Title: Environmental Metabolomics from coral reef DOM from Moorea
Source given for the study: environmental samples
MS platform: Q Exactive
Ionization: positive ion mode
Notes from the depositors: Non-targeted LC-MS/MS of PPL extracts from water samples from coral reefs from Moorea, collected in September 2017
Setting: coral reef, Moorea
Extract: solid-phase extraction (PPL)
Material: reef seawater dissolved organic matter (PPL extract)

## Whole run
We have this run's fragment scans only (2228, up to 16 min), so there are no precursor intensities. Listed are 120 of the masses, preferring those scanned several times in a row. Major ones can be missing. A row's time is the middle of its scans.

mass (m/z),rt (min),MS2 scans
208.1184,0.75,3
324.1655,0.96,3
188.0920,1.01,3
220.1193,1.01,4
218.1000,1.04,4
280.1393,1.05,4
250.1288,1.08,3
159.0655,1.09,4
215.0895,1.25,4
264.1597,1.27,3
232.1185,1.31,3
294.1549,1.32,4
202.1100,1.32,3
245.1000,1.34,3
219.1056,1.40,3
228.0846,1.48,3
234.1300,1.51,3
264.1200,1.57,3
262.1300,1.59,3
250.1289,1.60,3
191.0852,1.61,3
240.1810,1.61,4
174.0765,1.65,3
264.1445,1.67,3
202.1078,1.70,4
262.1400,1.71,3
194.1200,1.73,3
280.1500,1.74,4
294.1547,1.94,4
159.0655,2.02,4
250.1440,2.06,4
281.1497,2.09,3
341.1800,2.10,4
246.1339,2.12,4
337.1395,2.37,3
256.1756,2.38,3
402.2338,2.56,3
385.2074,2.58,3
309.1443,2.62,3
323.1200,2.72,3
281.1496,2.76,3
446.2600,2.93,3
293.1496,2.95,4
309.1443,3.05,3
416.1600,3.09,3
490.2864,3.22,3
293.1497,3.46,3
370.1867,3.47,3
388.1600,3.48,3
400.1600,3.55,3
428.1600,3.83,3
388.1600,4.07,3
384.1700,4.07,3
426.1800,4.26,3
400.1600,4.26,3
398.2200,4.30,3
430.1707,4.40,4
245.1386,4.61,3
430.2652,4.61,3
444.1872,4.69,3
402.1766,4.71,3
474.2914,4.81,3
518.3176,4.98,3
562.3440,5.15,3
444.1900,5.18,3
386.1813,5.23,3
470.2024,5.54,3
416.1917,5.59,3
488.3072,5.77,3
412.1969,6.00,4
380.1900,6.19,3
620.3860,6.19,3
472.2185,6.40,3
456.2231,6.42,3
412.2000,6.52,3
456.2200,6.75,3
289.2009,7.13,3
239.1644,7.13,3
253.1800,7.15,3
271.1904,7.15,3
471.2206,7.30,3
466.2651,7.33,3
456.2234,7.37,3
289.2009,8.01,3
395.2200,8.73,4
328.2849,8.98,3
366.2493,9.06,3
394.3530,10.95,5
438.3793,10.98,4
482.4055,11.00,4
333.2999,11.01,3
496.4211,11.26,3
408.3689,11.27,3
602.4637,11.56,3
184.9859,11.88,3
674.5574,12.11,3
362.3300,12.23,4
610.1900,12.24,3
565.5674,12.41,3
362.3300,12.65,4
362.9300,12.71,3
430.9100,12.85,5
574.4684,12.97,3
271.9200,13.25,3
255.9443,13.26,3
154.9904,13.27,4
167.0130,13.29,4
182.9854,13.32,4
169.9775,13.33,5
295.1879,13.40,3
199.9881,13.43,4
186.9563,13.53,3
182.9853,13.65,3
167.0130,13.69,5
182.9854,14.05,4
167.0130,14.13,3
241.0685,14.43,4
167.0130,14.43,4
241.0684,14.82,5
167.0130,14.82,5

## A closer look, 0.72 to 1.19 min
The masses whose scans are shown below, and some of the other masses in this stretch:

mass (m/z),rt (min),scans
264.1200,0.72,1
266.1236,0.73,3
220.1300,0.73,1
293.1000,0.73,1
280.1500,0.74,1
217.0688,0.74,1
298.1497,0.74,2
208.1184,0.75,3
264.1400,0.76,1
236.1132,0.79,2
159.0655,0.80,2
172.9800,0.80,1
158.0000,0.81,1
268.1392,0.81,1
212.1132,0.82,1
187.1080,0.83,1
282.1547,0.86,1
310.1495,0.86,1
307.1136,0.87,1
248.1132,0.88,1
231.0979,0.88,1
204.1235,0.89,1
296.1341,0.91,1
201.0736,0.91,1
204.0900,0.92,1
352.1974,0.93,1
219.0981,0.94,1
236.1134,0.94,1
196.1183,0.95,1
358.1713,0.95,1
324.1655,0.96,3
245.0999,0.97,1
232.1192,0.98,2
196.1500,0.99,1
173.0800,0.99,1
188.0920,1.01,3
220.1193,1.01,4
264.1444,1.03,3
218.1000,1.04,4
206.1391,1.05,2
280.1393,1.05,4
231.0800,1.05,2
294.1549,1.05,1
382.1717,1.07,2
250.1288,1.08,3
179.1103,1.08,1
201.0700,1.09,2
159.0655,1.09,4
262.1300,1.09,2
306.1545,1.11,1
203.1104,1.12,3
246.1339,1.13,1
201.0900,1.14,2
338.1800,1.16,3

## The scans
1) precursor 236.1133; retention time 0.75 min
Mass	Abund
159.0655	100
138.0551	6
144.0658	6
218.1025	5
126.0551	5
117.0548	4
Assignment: The ion is C9H18NO6+. Confidence 0.99.
Fragment ions: 117.0548: C5H9O3+ | 126.0551: C6H8NO2+ | 138.0551: C7H8NO2+ | 144.0658: C6H10NO3+ (C3H8O3 lost) | 159.0655: C7H11O4+ (C2H7NO2 lost) | 218.1025: C9H16NO5+ (H2O lost)

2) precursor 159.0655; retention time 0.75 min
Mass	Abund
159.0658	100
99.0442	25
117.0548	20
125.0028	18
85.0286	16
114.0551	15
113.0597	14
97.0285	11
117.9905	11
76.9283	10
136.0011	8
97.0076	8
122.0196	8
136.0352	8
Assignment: Ion C7H11O4+, likely [M+H]+ of C7H10O4; structure open.

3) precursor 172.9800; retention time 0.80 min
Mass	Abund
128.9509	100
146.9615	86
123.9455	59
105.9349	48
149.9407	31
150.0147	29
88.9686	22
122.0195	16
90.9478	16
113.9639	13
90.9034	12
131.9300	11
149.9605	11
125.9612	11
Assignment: Likely inorganic or metal-containing ion. Confidence 0.80.

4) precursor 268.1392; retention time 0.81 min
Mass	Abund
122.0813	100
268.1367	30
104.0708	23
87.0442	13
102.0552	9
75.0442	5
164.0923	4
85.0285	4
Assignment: The ion is C10H22NO7+. Confidence 0.97.
Fragment ions: 75.0442: C3H7O2+ | 85.0285: C4H5O2+ | 87.0442: C4H7O2+ | 102.0552: C4H8NO2+ | 104.0708: C4H10NO2+ | 122.0813: C4H12NO3+ | 164.0923: C6H14NO4+ | 268.1367: C10H22NO7+ (precursor)

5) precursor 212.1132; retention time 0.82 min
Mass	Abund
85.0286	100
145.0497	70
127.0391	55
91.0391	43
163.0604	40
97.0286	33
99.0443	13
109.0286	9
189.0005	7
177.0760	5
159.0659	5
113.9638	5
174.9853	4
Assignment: [M+NH4]+ of C7H14O6; a weak lead is Methyl beta-galactoside, COC1OC(CO)C(O)C(O)C1O or something close to it. Confidence 0.51.
Fragment ions: 85.0286: C4H5O2+ | 91.0391: C3H7O3+ | 97.0286: C5H5O2+ | 99.0443: C5H7O2+ | 109.0286: C6H5O2+ | 127.0391: C6H7O3+ | 145.0497: C6H9O4+ | 159.0659: C7H11O4+ (2 H2O + NH3 lost) | 163.0604: C6H11O5+ | 177.0760: C7H13O5+ (H2O + NH3 lost)

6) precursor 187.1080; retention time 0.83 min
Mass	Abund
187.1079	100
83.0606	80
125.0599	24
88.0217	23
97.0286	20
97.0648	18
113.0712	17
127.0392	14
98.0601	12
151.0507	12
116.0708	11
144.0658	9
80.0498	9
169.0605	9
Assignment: Ion C8H15N2O3+, likely [M+H]+ of C8H14N2O3; structure open. Confidence 0.82.
Fragment ions: 80.0498: C5H6N+ | 83.0606: C4H7N2+ | 97.0286: C5H5O2+ (C3H10N2O lost) | 97.0648: C6H9O+ (C2H6N2O2 lost) | 98.0601: C5H8NO+ (C3H7NO2 lost) | 113.0712: C5H9N2O+ (C3H6O2 lost) | 116.0708: C5H10NO2+ (C3H5NO lost) | 125.0599: C7H9O2+ (CH6N2O lost) | 127.0392: C6H7O3+ (C2H8N2 lost) | 144.0658: C6H10NO3+ (C2H5N lost) | 187.1079: C8H15N2O3+ (precursor)

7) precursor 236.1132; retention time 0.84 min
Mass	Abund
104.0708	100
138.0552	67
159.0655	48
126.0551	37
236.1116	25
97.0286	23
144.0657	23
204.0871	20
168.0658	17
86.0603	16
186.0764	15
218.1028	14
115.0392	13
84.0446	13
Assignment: Likely Methyl 2-acetamido-2-deoxy-glucopyranoside, COC1OC(CO)C(O)C(O)C1NC(C)=O or a close isomer (C9H17NO6, [M+H]+). Confidence 0.73. Likely class: Organooxygen compounds.
Fragment ions: 84.0446: C4H6NO+ | 86.0603: C4H8NO+ | 97.0286: C5H5O2+ | 104.0708: C4H10NO2+ | 115.0392: C5H7O3+ | 126.0551: C6H8NO2+ | 138.0552: C7H8NO2+ | 144.0657: C6H10NO3+ (C3H8O3 lost) | 159.0655: C7H11O4+ (C2H7NO2 lost) | 168.0658: C8H10NO3+ | 186.0764: C8H12NO4+ | 204.0871: C8H14NO5+ (CH4O lost) | 218.1028: C9H16NO5+ (H2O lost) | 236.1116: C9H18NO6+ (precursor)

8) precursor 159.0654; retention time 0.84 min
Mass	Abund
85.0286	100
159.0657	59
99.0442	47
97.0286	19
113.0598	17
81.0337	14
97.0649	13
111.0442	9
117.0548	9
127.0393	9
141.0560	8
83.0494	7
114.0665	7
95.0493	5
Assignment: Comes out with scan 5, and the two masses fit one molecule, C7H14O6, as [M+NH4]+ there and [M+H-2H2O]+ here. So this ion is probably C7H11O4+.
Fragment ions: 81.0337: C5H5O+ (C2H6O3 lost) | 83.0494: C5H7O+ (C2H4O3 lost) | 85.0286: C4H5O2+ (C3H6O2 lost) | 95.0493: C6H7O+ (CH2O2 + H2O lost) | 97.0286: C5H5O2+ (C2H6O2 lost) | 97.0649: C6H9O+ (CH2O3 lost) | 99.0442: C5H7O2+ (C2H4O2 lost) | 111.0442: C6H7O2+ (CH4O2 lost) | 113.0598: C6H9O2+ (CH2O2 lost) | 117.0548: C5H9O3+ (C2H2O lost) | 127.0393: C6H7O3+ (CH4O lost) | 159.0657: C7H11O4+ (precursor)

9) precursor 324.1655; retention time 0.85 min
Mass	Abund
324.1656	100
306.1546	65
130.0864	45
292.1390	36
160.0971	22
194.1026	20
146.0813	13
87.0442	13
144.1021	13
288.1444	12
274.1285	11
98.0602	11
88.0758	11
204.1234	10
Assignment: Best ion formula, uncertain: C13H26NO8+. A better scan would help confirm this. Confidence 0.88.
Fragment ions: 87.0442: C4H7O2+ | 88.0758: C4H10NO+ | 98.0602: C5H8NO+ | 130.0864: C6H12NO2+ | 144.1021: C7H14NO2+ | 146.0813: C6H12NO3+ | 160.0971: C7H14NO3+ | 194.1026: C7H16NO5+ | 204.1234: C9H18NO4+ | 274.1285: C12H20NO6+ | 288.1444: C13H22NO6+ (2 H2O lost) | 292.1390: C12H22NO7+ (CH4O lost) | 306.1546: C13H24NO7+ (H2O lost) | 324.1656: C13H26NO8+ (precursor)

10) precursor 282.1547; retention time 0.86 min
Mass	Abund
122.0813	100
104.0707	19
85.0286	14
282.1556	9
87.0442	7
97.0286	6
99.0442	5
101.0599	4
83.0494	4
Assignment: Best ion formula, uncertain: C11H24NO7+. Confidence 0.59.
Fragment ions: 83.0494: C5H7O+ | 85.0286: C4H5O2+ | 87.0442: C4H7O2+ | 97.0286: C5H5O2+ | 99.0442: C5H7O2+ | 101.0599: C5H9O2+ | 104.0707: C4H10NO2+ | 122.0813: C4H12NO3+ | 282.1556: C11H24NO7+ (precursor)

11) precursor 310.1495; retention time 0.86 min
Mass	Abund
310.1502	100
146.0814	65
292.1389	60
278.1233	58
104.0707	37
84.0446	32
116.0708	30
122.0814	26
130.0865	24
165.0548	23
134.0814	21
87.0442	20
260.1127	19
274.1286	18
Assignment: The ion is C12H24NO8+. Confidence 1.00.
Fragment ions: 84.0446: C4H6NO+ | 87.0442: C4H7O2+ | 104.0707: C4H10NO2+ | 116.0708: C5H10NO2+ | 122.0814: C4H12NO3+ | 130.0865: C6H12NO2+ | 134.0814: C5H12NO3+ | 146.0814: C6H12NO3+ | 165.0548: C9H9O3+ | 260.1127: C11H18NO6+ | 274.1286: C12H20NO6+ (2 H2O lost) | 278.1233: C11H20NO7+ (CH4O lost) | 292.1389: C12H22NO7+ (H2O lost) | 310.1502: C12H24NO8+ (precursor)

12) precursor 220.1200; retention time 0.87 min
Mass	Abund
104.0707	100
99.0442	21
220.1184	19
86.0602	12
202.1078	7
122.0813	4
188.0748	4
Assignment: Ion C9H18NO5+, likely [M+H]+ of C9H17NO5; structure open. Confidence 0.83.
Fragment ions: 86.0602: C4H8NO+ | 99.0442: C5H7O2+ | 104.0707: C4H10NO2+ | 122.0813: C4H12NO3+ (C5H6O2 lost) | 202.1078: C9H16NO4+ (H2O lost) | 220.1184: C9H18NO5+ (precursor)

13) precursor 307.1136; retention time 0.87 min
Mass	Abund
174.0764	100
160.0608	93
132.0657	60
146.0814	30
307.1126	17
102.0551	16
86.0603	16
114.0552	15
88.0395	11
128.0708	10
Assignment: Ion C11H19N2O8+, likely [M+H]+ of C11H18N2O8; structure open. Confidence 1.00.
Fragment ions: 86.0603: C4H8NO+ | 88.0395: C3H6NO2+ | 102.0551: C4H8NO2+ | 114.0552: C5H8NO2+ | 128.0708: C6H10NO2+ | 132.0657: C5H10NO3+ | 146.0814: C6H12NO3+ | 160.0608: C6H10NO4+ | 174.0764: C7H12NO4+ | 307.1126: C11H19N2O8+ (precursor)
Possible structures for C11H18N2O8 [M+H]+ (probability): CC(C(=O)O)N(CCN(CC(=O)O)CC(=O)O)CC(=O)O, p=14% | COC(=O)CN(CCN(CC(=O)O)CC(=O)O)CC(=O)O (in silico), p=4% | CC(CN(CC(=O)O)CC(=O)O)N(CC(=O)O)CC(=O)O, p=3% | none of these, p=79%

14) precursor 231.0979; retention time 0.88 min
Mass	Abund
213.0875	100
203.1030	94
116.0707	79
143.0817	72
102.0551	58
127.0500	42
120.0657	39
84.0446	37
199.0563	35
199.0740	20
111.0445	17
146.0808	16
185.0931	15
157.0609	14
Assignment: The ion is C9H15N2O5+. Confidence 0.99.
Fragment ions: 84.0446: C4H6NO+ | 102.0551: C4H8NO2+ | 111.0445: C6H7O2+ | 116.0707: C5H10NO2+ | 120.0657: C4H10NO3+ | 127.0500: C5H7N2O2+ | 143.0817: C6H11N2O2+ (C3H4O3 lost) | 146.0808: C6H12NO3+ (C3H3NO2 lost) | 157.0609: C6H9N2O3+ (C3H6O2 lost) | 185.0931: C8H13N2O3+ (CH2O2 lost) | 203.1030: C8H15N2O4+ (CO lost) | 213.0875: C9H13N2O4+ (H2O lost)
Possible structures (probability): Glu-Thr, CC(O)C(NC(=O)C(N)CCC(=O)O)C(=O)O as [M+H-H2O]+, p=4% | CC(O)C(NC(=O)C1CCC(=O)N1)C(=O)O as [M+H]+, p=4% | gamma-glutamylthreonine, CC(O)C(NC(=O)CCC(N)C(=O)O)C(=O)O as [M+H-H2O]+, p=3% | none of these, p=89%

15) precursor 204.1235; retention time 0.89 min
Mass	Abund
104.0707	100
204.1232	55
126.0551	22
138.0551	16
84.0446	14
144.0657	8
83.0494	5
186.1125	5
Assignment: The ion is C9H18NO4+. Confidence 0.99.
Fragment ions: 83.0494: C5H7O+ | 84.0446: C4H6NO+ | 104.0707: C4H10NO2+ | 126.0551: C6H8NO2+ | 138.0551: C7H8NO2+ | 144.0657: C6H10NO3+ (C3H8O lost) | 186.1125: C9H16NO3+ (H2O lost) | 204.1232: C9H18NO4+ (precursor)

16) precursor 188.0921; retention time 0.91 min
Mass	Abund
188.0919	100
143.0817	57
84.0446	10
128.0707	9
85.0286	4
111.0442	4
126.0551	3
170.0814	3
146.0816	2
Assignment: The ion is C8H14NO4+.

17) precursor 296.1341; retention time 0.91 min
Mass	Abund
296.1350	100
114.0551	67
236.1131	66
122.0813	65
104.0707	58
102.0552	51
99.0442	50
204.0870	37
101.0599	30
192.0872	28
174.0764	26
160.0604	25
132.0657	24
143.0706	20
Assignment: The ion is C11H22NO8+. Confidence 0.94.
Fragment ions: 99.0442: C5H7O2+ | 101.0599: C5H9O2+ | 102.0552: C4H8NO2+ | 104.0707: C4H10NO2+ | 114.0551: C5H8NO2+ | 122.0813: C4H12NO3+ | 132.0657: C5H10NO3+ | 143.0706: C7H11O3+ | 160.0604: C6H10NO4+ | 174.0764: C7H12NO4+ | 192.0872: C7H14NO5+ | 204.0870: C8H14NO5+ (C3H8O3 lost) | 236.1131: C9H18NO6+ (C2H4O2 lost) | 296.1350: C11H22NO8+ (precursor)

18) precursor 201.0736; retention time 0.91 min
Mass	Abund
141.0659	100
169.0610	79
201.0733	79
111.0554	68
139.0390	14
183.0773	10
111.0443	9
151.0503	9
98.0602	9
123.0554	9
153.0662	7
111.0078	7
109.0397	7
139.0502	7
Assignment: The ion is C7H14NaO5+. A better scan would help confirm this. Some main peaks are unassigned, so the spectrum may be mixed.

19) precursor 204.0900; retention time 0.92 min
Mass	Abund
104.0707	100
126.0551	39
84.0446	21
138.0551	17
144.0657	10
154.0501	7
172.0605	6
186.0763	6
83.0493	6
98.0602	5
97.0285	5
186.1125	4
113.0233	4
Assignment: By mass alone: 138.0551 C7H8NO2+, 98.0602 C5H8NO+, 84.0446 C4H6NO+, 83.0493 C5H7O+. No formula scored well. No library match.

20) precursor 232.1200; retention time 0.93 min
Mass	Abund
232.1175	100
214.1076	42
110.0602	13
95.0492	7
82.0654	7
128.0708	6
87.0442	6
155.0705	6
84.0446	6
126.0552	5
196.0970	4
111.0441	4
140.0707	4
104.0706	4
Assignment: Ion C10H18NO5+, likely [M+H]+ of C10H17NO5; structure open. Confidence 0.74.
Fragment ions: 82.0654: C5H8N+ | 84.0446: C4H6NO+ | 87.0442: C4H7O2+ | 95.0492: C6H7O+ | 104.0706: C4H10NO2+ | 110.0602: C6H8NO+ | 111.0441: C6H7O2+ | 126.0552: C6H8NO2+ | 128.0708: C6H10NO2+ | 140.0707: C7H10NO2+ (C3H8O3 lost) | 155.0705: C8H11O3+ (C2H7NO2 lost) | 196.0970: C10H14NO3+ (2 H2O lost) | 214.1076: C10H16NO4+ (H2O lost) | 232.1175: C10H18NO5+ (precursor)

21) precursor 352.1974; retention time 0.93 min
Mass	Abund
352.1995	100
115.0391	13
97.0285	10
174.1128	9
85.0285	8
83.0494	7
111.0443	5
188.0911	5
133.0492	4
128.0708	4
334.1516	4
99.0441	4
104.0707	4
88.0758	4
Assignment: Tentative formulas, best first: C15H30NO8+, score 0.86. Under C15H30NO8+: assigned product ions: 188.0911 C8H14NO4+, 174.1128 C8H16NO3+, 133.0492 C5H9O4+, 128.0708 C6H10NO2+, 115.0391 C5H7O3+, 111.0443 C6H7O2+, 104.0707 C4H10NO2+, 99.0441 C5H7O2+, 97.0285 C5H5O2+, 88.0758 C4H10NO+, 85.0285 C4H5O2+, 83.0494 C5H7O+. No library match.

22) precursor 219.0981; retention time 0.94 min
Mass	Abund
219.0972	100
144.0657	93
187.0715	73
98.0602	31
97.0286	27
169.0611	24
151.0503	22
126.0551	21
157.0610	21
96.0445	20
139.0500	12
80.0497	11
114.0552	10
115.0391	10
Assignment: Ion C8H15N2O5+, likely [M+H]+ of C8H14N2O5; structure open. Confidence 0.95.
Fragment ions: 80.0497: C5H6N+ | 96.0445: C5H6NO+ | 97.0286: C5H5O2+ | 98.0602: C5H8NO+ | 114.0552: C5H8NO2+ | 115.0391: C5H7O3+ | 126.0551: C6H8NO2+ (C2H7NO3 lost) | 139.0500: C6H7N2O2+ | 144.0657: C6H10NO3+ (C2H5NO2 lost) | 151.0503: C7H7N2O2+ | 157.0610: C6H9N2O3+ (C2H6O2 lost) | 169.0611: C7H9N2O3+ | 187.0715: C7H11N2O4+ (CH4O lost) | 219.0972: C8H15N2O5+ (precursor)

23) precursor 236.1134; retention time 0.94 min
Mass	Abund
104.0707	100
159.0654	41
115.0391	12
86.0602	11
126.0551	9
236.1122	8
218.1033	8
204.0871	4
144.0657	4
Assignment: The ion is C9H18NO6+. Confidence 0.98.
Fragment ions: 86.0602: C4H8NO+ | 104.0707: C4H10NO2+ | 115.0391: C5H7O3+ | 126.0551: C6H8NO2+ | 144.0657: C6H10NO3+ (C3H8O3 lost) | 159.0654: C7H11O4+ (C2H7NO2 lost) | 204.0871: C8H14NO5+ (CH4O lost) | 218.1033: C9H16NO5+ (H2O lost) | 236.1122: C9H18NO6+ (precursor)

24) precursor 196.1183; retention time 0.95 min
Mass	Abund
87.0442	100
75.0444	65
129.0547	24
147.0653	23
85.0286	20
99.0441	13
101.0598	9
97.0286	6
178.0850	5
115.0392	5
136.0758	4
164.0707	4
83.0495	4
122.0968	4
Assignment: Ion C7H18NO5+, likely [M+NH4]+ of C7H14O5; structure open. Confidence 0.97.
Fragment ions: 75.0444: C3H7O2+ | 83.0495: C5H7O+ | 85.0286: C4H5O2+ | 87.0442: C4H7O2+ | 97.0286: C5H5O2+ | 99.0441: C5H7O2+ | 101.0598: C5H9O2+ | 115.0392: C5H7O3+ | 129.0547: C6H9O3+ | 147.0653: C6H11O4+
Possible structures for C7H14O5 [M+NH4]+ (probability): 2-(dimethoxymethyl)oxolane-3,4-diol, COC(OC)C1OCC(O)C1O, p=4% | 5-(hydroxymethyl)-2,4-dimethoxyoxolan-3-ol, COC1OC(CO)C(OC)C1O, p=3% | 2-(hydroxymethyl)-4,5-dimethoxyoxolan-3-ol, COC1OC(CO)C(O)C1OC, p=3% | none of these, p=90%

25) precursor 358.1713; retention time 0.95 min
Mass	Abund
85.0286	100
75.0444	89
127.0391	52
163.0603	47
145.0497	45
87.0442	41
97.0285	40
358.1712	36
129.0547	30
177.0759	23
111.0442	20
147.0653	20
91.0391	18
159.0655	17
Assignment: Ion C13H28NO10+, likely [M+NH4]+ of C13H24O10; structure open. Confidence 1.00. Likely class: Organooxygen compounds.
Fragment ions: 75.0444: C3H7O2+ | 85.0286: C4H5O2+ | 87.0442: C4H7O2+ | 91.0391: C3H7O3+ | 97.0285: C5H5O2+ | 111.0442: C6H7O2+ | 127.0391: C6H7O3+ | 129.0547: C6H9O3+ | 145.0497: C6H9O4+ | 147.0653: C6H11O4+ | 159.0655: C7H11O4+ | 163.0603: C6H11O5+ | 177.0759: C7H13O5+ | 358.1712: C13H28NO10+ (precursor)

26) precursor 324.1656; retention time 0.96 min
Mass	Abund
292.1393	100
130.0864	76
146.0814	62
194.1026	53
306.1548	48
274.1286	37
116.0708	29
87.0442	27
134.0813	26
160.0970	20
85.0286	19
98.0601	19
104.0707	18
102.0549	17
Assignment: The ion is C13H26NO8+. Confidence 1.00. Likely class: Organooxygen compounds.
Fragment ions: 85.0286: C4H5O2+ | 87.0442: C4H7O2+ | 98.0601: C5H8NO+ | 102.0549: C4H8NO2+ | 104.0707: C4H10NO2+ | 116.0708: C5H10NO2+ | 130.0864: C6H12NO2+ | 134.0813: C5H12NO3+ | 146.0814: C6H12NO3+ | 160.0970: C7H14NO3+ | 194.1026: C7H16NO5+ | 274.1286: C12H20NO6+ | 292.1393: C12H22NO7+ (CH4O lost) | 306.1548: C13H24NO7+ (H2O lost)

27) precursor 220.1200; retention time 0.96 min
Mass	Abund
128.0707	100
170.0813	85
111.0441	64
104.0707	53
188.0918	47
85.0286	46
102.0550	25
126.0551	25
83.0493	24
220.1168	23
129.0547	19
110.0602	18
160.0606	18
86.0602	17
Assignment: By mass alone: 160.0606 C6H10NO4+, 128.0707 C6H10NO2+, 104.0707 C4H10NO2+, 102.0550 C4H8NO2+, 86.0602 C4H8NO+, 85.0286 C4H5O2+, 83.0493 C5H7O+. No formula scored well. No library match.

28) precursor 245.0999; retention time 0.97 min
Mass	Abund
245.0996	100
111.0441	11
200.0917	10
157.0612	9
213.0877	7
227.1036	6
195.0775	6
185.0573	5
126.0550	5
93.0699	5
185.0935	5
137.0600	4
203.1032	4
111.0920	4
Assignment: Best ion formula, uncertain: C9H18NaO6+. A better scan would help confirm this.

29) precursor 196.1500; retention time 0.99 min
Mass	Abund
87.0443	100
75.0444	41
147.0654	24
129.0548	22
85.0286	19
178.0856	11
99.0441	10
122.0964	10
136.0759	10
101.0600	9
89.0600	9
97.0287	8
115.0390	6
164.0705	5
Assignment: No formula scored well. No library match.

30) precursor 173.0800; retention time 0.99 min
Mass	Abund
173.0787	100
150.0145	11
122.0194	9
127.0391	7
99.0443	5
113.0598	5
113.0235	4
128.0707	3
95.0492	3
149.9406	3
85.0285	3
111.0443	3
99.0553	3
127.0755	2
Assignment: Losses from the precursor: CH2O2 to 127.0755, C2H6O to 127.0391, C2H4O2 to 113.0598. By mass alone: 128.0707 C6H10NO2+, 127.0755 C7H11O2+, 127.0391 C6H7O3+, 113.0598 C6H9O2+, 113.0235 C5H5O3+, 111.0443 C6H7O2+, 99.0553 C4H7N2O+, 99.0443 C5H7O2+, 95.0492 C6H7O+, 85.0285 C4H5O2+. No formula scored well. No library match.

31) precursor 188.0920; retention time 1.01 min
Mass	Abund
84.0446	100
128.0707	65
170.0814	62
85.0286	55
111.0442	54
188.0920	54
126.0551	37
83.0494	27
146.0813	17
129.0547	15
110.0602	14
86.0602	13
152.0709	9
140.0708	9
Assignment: The ion is C8H14NO4+. May be an in-source fragment. Confidence 1.00.
Fragment ions: 83.0494: C5H7O+ | 84.0446: C4H6NO+ | 85.0286: C4H5O2+ | 86.0602: C4H8NO+ | 110.0602: C6H8NO+ (C2H6O3 lost) | 111.0442: C6H7O2+ (C2H7NO2 lost) | 126.0551: C6H8NO2+ (C2H6O2 lost) | 128.0707: C6H10NO2+ (C2H4O2 lost) | 129.0547: C6H9O3+ (C2H5NO lost) | 140.0708: C7H10NO2+ (CH4O2 lost) | 146.0813: C6H12NO3+ (C2H2O lost) | 152.0709: C8H10NO2+ (2 H2O lost) | 170.0814: C8H12NO3+ (H2O lost) | 188.0920: C8H14NO4+ (precursor)

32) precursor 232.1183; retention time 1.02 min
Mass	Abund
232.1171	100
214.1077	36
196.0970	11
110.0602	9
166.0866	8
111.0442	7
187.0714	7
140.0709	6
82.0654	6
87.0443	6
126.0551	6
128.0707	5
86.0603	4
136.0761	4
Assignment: The ion is C10H18NO5+. Confidence 0.99.
Fragment ions: 82.0654: C5H8N+ | 86.0603: C4H8NO+ | 87.0443: C4H7O2+ | 110.0602: C6H8NO+ | 111.0442: C6H7O2+ | 126.0551: C6H8NO2+ | 128.0707: C6H10NO2+ | 136.0761: C8H10NO+ | 140.0709: C7H10NO2+ (C3H8O3 lost) | 166.0866: C9H12NO2+ | 196.0970: C10H14NO3+ (2 H2O lost) | 214.1077: C10H16NO4+ (H2O lost) | 232.1171: C10H18NO5+ (precursor)

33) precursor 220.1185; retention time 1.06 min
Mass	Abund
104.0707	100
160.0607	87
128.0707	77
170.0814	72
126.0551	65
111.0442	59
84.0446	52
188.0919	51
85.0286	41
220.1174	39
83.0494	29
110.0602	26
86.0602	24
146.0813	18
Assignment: Ion C9H18NO5+, likely [M+H]+ of C9H17NO5; structure open. Confidence 0.98. Likely class: Organooxygen compounds.
Fragment ions: 83.0494: C5H7O+ | 84.0446: C4H6NO+ | 85.0286: C4H5O2+ | 86.0602: C4H8NO+ | 104.0707: C4H10NO2+ | 110.0602: C6H8NO+ | 111.0442: C6H7O2+ | 126.0551: C6H8NO2+ | 128.0707: C6H10NO2+ (C3H8O3 lost) | 146.0813: C6H12NO3+ (C3H6O2 lost) | 160.0607: C6H10NO4+ (C3H8O lost) | 170.0814: C8H12NO3+ | 188.0919: C8H14NO4+ (CH4O lost) | 220.1174: C9H18NO5+ (precursor)

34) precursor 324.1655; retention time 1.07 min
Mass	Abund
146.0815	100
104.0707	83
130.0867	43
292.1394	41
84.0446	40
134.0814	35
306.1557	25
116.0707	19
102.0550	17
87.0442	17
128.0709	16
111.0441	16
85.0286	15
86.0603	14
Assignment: Best ion formula, uncertain: C13H26NO8+. Confidence 0.84.
Fragment ions: 84.0446: C4H6NO+ | 85.0286: C4H5O2+ | 86.0603: C4H8NO+ | 87.0442: C4H7O2+ | 102.0550: C4H8NO2+ | 104.0707: C4H10NO2+ | 111.0441: C6H7O2+ | 116.0707: C5H10NO2+ | 128.0709: C6H10NO2+ | 130.0867: C6H12NO2+ | 134.0814: C5H12NO3+ | 146.0815: C6H12NO3+ | 292.1394: C12H22NO7+ (CH4O lost) | 306.1557: C13H24NO7+ (H2O lost)

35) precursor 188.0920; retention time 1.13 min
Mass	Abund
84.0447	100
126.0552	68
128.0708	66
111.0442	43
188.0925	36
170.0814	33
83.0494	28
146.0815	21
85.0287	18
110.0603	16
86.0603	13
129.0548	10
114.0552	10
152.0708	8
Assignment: The ion is C8H14NO4+. Confidence 1.00. Likely class: Organooxygen compounds. May be an in-source fragment.
Fragment ions: 83.0494: C5H7O+ | 84.0447: C4H6NO+ | 85.0287: C4H5O2+ | 86.0603: C4H8NO+ | 110.0603: C6H8NO+ (C2H6O3 lost) | 111.0442: C6H7O2+ (C2H7NO2 lost) | 114.0552: C5H8NO2+ (C3H6O2 lost) | 126.0552: C6H8NO2+ (C2H6O2 lost) | 128.0708: C6H10NO2+ (C2H4O2 lost) | 129.0548: C6H9O3+ (C2H5NO lost) | 146.0815: C6H12NO3+ (C2H2O lost) | 152.0708: C8H10NO2+ (2 H2O lost) | 170.0814: C8H12NO3+ (H2O lost) | 188.0925: C8H14NO4+ (precursor)

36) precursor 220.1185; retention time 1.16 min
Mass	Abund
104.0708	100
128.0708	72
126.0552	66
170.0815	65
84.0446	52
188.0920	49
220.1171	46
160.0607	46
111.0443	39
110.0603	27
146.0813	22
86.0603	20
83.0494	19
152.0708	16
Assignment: The ion is C9H18NO5+. Confidence 1.00.
Fragment ions: 83.0494: C5H7O+ | 84.0446: C4H6NO+ | 86.0603: C4H8NO+ | 104.0708: C4H10NO2+ | 110.0603: C6H8NO+ | 111.0443: C6H7O2+ | 126.0552: C6H8NO2+ | 128.0708: C6H10NO2+ (C3H8O3 lost) | 146.0813: C6H12NO3+ (C3H6O2 lost) | 152.0708: C8H10NO2+ | 160.0607: C6H10NO4+ (C3H8O lost) | 170.0815: C8H12NO3+ | 188.0920: C8H14NO4+ (CH4O lost) | 220.1171: C9H18NO5+ (precursor)

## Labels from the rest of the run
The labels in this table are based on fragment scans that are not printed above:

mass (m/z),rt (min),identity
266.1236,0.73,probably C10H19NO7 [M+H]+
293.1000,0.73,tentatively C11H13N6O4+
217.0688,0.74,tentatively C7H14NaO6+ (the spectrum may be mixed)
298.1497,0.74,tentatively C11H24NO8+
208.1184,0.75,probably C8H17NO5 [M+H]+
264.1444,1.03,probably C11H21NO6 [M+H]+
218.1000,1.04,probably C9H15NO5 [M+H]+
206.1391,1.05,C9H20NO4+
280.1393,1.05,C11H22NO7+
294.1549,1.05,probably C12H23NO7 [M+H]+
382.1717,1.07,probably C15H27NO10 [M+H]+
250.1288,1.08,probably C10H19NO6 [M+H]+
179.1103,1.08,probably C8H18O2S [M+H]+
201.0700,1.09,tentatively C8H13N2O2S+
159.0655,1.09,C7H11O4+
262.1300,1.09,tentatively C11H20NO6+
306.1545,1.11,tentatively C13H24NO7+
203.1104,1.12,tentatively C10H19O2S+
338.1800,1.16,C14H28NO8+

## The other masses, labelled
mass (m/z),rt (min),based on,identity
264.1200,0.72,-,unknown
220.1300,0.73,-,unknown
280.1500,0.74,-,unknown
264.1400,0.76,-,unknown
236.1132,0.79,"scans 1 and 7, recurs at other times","likely Methyl 2-acetamido-2-deoxy-glucopyranoside or an isomer, C9H17NO6 [M+H]+ (perhaps background, or a peak's tail)"
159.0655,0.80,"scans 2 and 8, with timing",probably [M+H-2H2O]+ of the molecule that gives 212.1132 (tentatively Methyl beta-galactoside or an isomer)
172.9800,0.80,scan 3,probably an inorganic or metal-containing ion
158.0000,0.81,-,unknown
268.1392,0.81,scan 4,C10H22NO7+
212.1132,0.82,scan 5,"tentatively Methyl beta-galactoside or an isomer, C7H14O6 [M+NH4]+"
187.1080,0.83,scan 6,probably C8H14N2O3 [M+H]+
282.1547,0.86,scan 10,tentatively C11H24NO7+
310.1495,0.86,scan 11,C12H24NO8+
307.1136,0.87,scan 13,probably C11H18N2O8 [M+H]+
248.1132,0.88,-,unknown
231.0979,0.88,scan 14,C9H15N2O5+
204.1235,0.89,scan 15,C9H18NO4+
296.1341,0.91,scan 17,C11H22NO8+
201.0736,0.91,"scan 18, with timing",probably [M+Na]+ of the molecule that gives 196.1183 (C7H14O5)
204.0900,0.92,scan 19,unknown
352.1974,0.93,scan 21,unknown
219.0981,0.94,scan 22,probably C8H14N2O5 [M+H]+
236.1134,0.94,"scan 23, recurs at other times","C9H18NO6+ (perhaps background, or a peak's tail)"
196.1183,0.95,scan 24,probably C7H14O5 [M+NH4]+
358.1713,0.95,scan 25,probably C13H24O10 [M+NH4]+
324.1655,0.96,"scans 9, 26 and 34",tentatively C13H26NO8+
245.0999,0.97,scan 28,tentatively C9H18NaO6+
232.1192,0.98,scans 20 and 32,probably C10H17NO5 [M+H]+
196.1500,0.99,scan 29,unknown
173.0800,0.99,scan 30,unknown
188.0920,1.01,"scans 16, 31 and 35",probably C8H14NO4+
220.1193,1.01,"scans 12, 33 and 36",probably C9H17NO5 [M+H]+
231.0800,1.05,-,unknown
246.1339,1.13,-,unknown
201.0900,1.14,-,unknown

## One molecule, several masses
- At 0.82 min, 2 masses probably come from one molecule, tentatively Methyl beta-galactoside or an isomer (C7H14O6): 212.1132 [M+NH4]+ and 159.0655 [M+H-2H2O]+.
- At 0.95 min, 2 masses probably come from one molecule, C7H14O5: 196.1183 [M+NH4]+ and 201.0736 [M+Na]+.